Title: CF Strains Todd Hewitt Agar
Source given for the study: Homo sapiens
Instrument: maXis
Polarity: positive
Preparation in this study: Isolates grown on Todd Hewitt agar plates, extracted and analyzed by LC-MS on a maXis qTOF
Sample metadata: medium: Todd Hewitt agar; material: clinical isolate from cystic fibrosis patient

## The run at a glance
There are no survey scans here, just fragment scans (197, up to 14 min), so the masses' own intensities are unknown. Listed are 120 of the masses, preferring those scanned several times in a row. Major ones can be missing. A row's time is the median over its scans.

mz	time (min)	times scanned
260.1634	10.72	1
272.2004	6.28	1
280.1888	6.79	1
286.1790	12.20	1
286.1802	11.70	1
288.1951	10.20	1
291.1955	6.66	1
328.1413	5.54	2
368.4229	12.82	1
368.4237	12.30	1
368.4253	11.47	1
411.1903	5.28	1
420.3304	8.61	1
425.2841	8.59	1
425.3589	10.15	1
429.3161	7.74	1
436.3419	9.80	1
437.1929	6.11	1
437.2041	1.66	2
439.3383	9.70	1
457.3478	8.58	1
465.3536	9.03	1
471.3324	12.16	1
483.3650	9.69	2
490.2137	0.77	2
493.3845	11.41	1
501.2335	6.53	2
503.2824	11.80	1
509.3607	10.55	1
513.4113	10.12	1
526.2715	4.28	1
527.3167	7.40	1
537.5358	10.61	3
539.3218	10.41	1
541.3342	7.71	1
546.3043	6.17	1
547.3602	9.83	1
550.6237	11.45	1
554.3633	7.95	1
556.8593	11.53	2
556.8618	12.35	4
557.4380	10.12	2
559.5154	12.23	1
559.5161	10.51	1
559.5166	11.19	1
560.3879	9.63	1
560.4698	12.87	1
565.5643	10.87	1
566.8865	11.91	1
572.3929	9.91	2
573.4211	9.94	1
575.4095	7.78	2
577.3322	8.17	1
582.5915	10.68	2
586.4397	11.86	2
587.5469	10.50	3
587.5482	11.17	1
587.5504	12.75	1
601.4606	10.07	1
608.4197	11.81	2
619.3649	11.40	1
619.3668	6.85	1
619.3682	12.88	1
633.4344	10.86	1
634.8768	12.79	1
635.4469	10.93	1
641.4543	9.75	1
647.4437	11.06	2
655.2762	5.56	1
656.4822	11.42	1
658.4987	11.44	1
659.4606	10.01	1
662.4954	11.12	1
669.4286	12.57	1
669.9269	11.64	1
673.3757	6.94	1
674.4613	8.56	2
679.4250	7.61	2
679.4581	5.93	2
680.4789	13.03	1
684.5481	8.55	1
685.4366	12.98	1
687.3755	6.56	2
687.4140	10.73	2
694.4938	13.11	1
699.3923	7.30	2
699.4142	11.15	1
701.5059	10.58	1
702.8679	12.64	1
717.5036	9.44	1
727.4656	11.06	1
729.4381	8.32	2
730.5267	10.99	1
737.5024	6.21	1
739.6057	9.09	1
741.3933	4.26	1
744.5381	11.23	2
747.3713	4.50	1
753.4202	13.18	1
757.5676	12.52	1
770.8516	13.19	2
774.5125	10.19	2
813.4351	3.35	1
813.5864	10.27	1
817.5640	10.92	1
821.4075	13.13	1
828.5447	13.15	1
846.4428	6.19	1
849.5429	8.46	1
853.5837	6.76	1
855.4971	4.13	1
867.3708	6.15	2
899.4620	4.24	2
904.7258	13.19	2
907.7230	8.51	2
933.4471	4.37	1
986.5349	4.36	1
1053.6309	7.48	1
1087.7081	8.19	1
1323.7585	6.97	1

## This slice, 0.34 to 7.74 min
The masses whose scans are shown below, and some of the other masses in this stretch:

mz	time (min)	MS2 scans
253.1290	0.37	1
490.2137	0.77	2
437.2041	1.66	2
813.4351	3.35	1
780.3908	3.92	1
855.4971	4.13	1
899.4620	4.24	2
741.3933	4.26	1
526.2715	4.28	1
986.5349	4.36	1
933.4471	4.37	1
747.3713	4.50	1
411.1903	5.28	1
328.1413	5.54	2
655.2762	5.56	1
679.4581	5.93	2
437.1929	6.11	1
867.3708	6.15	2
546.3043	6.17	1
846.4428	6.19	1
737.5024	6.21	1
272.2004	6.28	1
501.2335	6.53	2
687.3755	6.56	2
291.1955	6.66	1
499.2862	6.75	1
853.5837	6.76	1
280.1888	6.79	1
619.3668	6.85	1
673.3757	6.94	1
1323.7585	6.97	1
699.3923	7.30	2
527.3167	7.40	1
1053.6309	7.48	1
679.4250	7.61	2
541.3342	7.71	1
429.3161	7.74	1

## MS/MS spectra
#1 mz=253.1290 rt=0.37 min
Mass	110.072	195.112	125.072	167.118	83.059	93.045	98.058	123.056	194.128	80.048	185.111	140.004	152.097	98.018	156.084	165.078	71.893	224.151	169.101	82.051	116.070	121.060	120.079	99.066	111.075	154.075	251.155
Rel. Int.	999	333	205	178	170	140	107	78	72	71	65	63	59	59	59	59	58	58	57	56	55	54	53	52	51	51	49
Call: Tentative composition C11H17N4O3+. Another ion of the same compound would help confirm this. Confidence 0.88.

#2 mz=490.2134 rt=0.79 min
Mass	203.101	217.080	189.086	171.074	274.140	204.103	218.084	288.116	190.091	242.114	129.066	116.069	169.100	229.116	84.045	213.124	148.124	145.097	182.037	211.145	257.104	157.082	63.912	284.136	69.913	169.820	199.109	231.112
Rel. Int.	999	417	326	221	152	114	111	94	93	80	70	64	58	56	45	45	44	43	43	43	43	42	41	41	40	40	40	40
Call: Assigned product ions: 217.080 C8H13N2O5+, 203.101 C8H15N2O4+, 189.086 C7H13N2O4+. Tentative composition C19H32N5O10+. Confidence 0.69.

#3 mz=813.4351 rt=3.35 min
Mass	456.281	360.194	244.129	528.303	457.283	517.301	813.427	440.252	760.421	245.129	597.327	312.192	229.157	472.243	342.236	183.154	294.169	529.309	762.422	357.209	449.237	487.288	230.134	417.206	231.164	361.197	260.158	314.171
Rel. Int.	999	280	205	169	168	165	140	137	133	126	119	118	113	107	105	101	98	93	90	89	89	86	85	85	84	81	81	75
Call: Tentative composition C36H61N8O13+. This scan alone may not settle the call. Confidence 0.76.

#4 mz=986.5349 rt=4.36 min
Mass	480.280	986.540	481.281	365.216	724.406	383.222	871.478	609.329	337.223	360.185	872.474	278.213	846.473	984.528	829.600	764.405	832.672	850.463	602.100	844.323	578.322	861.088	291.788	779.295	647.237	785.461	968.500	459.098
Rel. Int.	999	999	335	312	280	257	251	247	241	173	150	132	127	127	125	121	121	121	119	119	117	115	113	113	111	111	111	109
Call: Tentative composition C51H72N9O11+. Confidence 0.60.

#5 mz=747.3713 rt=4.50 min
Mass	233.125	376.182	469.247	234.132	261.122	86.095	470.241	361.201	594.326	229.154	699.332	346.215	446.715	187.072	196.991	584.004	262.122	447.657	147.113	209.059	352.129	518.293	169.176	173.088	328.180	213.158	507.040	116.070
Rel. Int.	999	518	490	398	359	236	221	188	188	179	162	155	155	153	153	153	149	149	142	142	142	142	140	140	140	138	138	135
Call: Likely formula C39H50N6O9 ([M+H]+, ion C39H51N6O9+). This scan alone may not settle the call. Confidence 0.89.

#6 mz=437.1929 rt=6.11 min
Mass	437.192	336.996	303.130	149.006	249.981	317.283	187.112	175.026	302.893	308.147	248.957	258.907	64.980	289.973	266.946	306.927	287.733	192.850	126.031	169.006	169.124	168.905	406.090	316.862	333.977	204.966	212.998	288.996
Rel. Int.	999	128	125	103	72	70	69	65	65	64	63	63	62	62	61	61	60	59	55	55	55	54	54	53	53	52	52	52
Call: Ion formula C24H30NaO6+; adduct and structure open. Another ion of the same compound would help confirm this.

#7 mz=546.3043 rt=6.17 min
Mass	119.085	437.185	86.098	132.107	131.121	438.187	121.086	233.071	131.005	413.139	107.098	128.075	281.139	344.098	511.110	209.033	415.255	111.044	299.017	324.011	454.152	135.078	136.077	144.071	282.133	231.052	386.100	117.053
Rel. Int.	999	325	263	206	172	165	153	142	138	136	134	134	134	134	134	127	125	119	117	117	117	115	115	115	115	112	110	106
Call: Fragments with one fitting formula: 121.086 C5H13O3+, 117.053 C5H9O3+. No formula scored well. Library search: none.

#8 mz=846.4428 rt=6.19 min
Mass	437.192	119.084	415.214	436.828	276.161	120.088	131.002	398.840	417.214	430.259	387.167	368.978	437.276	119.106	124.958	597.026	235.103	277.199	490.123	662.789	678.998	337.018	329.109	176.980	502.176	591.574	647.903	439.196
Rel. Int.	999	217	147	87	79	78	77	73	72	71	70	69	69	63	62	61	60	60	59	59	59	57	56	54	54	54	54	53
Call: Tentative composition C48H64NO12+. Another ion of the same compound would help confirm this. Confidence 0.68.

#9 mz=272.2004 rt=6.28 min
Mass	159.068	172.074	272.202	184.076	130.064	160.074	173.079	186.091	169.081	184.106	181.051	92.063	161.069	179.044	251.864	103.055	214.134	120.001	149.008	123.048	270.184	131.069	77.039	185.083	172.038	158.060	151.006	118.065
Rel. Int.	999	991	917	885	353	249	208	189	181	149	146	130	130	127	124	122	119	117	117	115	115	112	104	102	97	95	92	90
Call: Fragments with one fitting formula: 118.065 C8H8N+, 103.055 C8H7+, 77.039 C6H5+. No formula scored well. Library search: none.

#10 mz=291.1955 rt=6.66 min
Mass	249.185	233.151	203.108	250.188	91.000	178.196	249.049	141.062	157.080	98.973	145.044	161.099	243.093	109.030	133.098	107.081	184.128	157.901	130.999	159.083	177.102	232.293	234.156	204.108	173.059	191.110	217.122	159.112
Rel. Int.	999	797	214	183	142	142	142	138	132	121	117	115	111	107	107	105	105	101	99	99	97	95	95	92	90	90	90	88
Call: Neutral losses: C2H2O to 249.185. Fragments: 249.185 C16H25O2+, 233.151 C15H21O2+, 217.122 C14H17O2+, 203.108 C13H15O2+. Likely formula C18H26O3 ([M+H]+, ion C18H27O3+). Confidence 0.74.

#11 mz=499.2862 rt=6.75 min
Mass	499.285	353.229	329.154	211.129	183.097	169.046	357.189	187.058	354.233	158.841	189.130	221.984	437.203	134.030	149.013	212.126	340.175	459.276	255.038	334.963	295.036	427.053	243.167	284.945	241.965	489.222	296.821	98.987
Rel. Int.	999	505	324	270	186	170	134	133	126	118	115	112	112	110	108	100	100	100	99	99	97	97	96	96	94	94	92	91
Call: Neutral losses: C6H10O4 to 353.229. Tentative composition C24H44NaO9+. This scan alone may not settle the call.

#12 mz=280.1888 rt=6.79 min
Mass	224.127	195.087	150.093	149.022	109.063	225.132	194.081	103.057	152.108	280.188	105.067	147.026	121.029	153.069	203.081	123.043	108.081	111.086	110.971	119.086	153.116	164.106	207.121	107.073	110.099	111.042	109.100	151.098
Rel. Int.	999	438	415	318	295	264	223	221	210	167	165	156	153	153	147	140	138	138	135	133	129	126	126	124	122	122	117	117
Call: Neutral losses: C4H8 to 224.127. Fragment formulas: 224.127 C12H18NO3+, 194.081 C10H12NO3+, 149.022 C8H5O3+. Tentative composition C16H26NO3+.

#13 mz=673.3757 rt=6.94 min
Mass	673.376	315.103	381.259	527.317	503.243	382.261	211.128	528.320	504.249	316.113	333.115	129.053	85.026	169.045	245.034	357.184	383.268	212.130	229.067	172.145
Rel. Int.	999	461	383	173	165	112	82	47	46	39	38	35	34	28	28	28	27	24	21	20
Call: Neutral losses: C6H10O4 to 527.317. Fragments: 381.259 C20H38NaO5+, 211.128 C10H20NaO3+, 129.053 C4H10NaO3+. [M+Na]+ of C32H58O13; a weak lead is Rha-Rha-C10-C10, CCCCCCCC(CC(=O)O)OC(=O)CC(CCCCCCC)OC1OC(C)C(O)C(O)C1OC1OC(C)C(O)C(O)C1O or something close to it. Confidence 0.66.

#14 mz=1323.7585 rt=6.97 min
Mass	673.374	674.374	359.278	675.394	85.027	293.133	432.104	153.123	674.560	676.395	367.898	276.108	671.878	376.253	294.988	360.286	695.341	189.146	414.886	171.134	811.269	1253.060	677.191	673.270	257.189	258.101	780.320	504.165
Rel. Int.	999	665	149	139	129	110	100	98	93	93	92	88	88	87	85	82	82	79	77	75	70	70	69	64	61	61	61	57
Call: Appears at about the same time as scan 13, and the two masses fit one molecule, C32H58O13, as [M+Na]+ there and [2M+Na]+ here. So this ion is probably C64H116NaO26+.

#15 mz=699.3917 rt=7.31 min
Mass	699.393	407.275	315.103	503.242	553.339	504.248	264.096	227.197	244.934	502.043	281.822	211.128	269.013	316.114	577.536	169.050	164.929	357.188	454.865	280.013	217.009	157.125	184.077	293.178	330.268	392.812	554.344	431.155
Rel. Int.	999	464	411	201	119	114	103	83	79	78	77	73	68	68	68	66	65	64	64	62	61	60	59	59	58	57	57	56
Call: Likely formula C34H60O13 ([M+Na]+, ion C34H60NaO13+). This scan alone may not settle the call. Confidence 0.92.
Possible structures for C34H60O13 [M+Na]+ (probability): CCCCCCCC=CC(CC(=O)O)OC(=O)CC(CCCCCCC)OC1OC(C)C(O)C(O)C1OC1OC(C)C(O)C(O)C1O (in silico), p=11% | something else, p=89%

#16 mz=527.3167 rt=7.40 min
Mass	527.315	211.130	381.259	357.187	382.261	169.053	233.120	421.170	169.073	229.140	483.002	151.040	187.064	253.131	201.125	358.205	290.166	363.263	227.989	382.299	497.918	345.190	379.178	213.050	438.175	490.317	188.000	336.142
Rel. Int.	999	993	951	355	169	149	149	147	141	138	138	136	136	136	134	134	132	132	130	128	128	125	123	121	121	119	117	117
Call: Neutral losses: C6H10O4 to 381.259. [M+Na]+ of C26H48O9; probably Rha-C10-C10, CCCCCCCC(CC(=O)O)OC(=O)CC(CCCCCCC)OC1OC(C)C(O)C(O)C1O or a near isomer. This scan alone may not settle the call. Confidence 0.76.

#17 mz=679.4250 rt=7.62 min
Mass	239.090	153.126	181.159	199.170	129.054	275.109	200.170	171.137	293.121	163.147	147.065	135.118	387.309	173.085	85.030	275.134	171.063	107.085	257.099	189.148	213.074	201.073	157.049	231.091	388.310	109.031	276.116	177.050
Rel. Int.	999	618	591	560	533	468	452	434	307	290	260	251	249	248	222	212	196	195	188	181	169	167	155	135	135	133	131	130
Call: Assigned ions: 239.090 C12H15O5+, 199.170 C12H23O2+, 181.159 C12H21O+, 153.126 C10H17O+. Likely formula C34H62O13 ([M+H]+, ion C34H63O13+). Confidence 0.75.
Possible structures for C34H62O13 [M+H]+ (probability): CCCCCCCCCC(CC(=O)O)OC(=O)CC(CCCCCCC)OC1OC(C)C(O)C(O)C1OC1OC(C)C(O)C(O)C1O, p=8% | CCCCCCCCCC(CC(=O)OC(CCCCCCC)CC(=O)O)OC1OC(C)C(O)C(O)C1OC1OC(C)C(O)C(O)C1O, p=5% | CCCCCCCCCC(CC(=O)O)OC(=O)CC(CCCCCCC)OC1OC(C)C(O)C(O)C1(O)C1OC(C)C(O)C(O)C1O, p=5% | something else, p=82%

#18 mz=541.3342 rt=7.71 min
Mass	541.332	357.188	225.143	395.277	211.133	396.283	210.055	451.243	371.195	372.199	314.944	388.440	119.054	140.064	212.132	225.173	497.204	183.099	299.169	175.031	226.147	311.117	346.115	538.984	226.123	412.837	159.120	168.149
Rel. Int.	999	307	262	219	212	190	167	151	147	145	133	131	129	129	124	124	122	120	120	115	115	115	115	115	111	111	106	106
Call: Neutral losses: C6H10O4 to 395.277. Tentative composition C27H50NaO9+. This scan alone may not settle the call.

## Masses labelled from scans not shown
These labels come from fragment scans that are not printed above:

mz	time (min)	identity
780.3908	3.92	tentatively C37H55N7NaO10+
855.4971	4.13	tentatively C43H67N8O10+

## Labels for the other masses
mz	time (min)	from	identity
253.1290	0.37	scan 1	tentatively C11H17N4O3+
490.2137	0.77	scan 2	tentatively C19H32N5O10+
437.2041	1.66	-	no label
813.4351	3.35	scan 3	tentatively C36H61N8O13+
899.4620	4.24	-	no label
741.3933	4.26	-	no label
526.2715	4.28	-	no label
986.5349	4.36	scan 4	tentatively C51H72N9O11+
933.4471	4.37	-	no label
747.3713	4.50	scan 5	probably C39H50N6O9 [M+H]+
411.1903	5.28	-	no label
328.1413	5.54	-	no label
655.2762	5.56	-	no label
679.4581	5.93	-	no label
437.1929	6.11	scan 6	probably C24H30NaO6+
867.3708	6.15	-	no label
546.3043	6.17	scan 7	no label
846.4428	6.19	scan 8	tentatively C48H64NO12+
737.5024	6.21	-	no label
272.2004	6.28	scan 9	no label
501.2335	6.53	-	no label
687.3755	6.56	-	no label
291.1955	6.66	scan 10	probably C18H26O3 [M+H]+
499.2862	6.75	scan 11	tentatively C24H44NaO9+
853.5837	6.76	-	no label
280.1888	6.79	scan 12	tentatively C16H26NO3+
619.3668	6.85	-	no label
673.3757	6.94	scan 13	tentatively Rha-Rha-C10-C10 or an isomer, C32H58O13 [M+Na]+
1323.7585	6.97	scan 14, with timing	probably [2M+Na]+ of the molecule that gives 673.3757 (tentatively Rha-Rha-C10-C10 or an isomer)
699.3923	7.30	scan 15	probably C34H60O13 [M+Na]+
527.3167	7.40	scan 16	likely Rha-C10-C10 or an isomer, C26H48O9 [M+Na]+
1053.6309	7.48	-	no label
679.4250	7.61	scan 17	probably C34H62O13 [M+H]+
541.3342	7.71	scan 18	tentatively C27H50NaO9+
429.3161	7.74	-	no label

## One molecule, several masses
- At 6.94 min, 2 masses probably come from one molecule, tentatively Rha-Rha-C10-C10 or an isomer (C32H58O13): 673.3757 [M+Na]+ and 1323.7585 [2M+Na]+.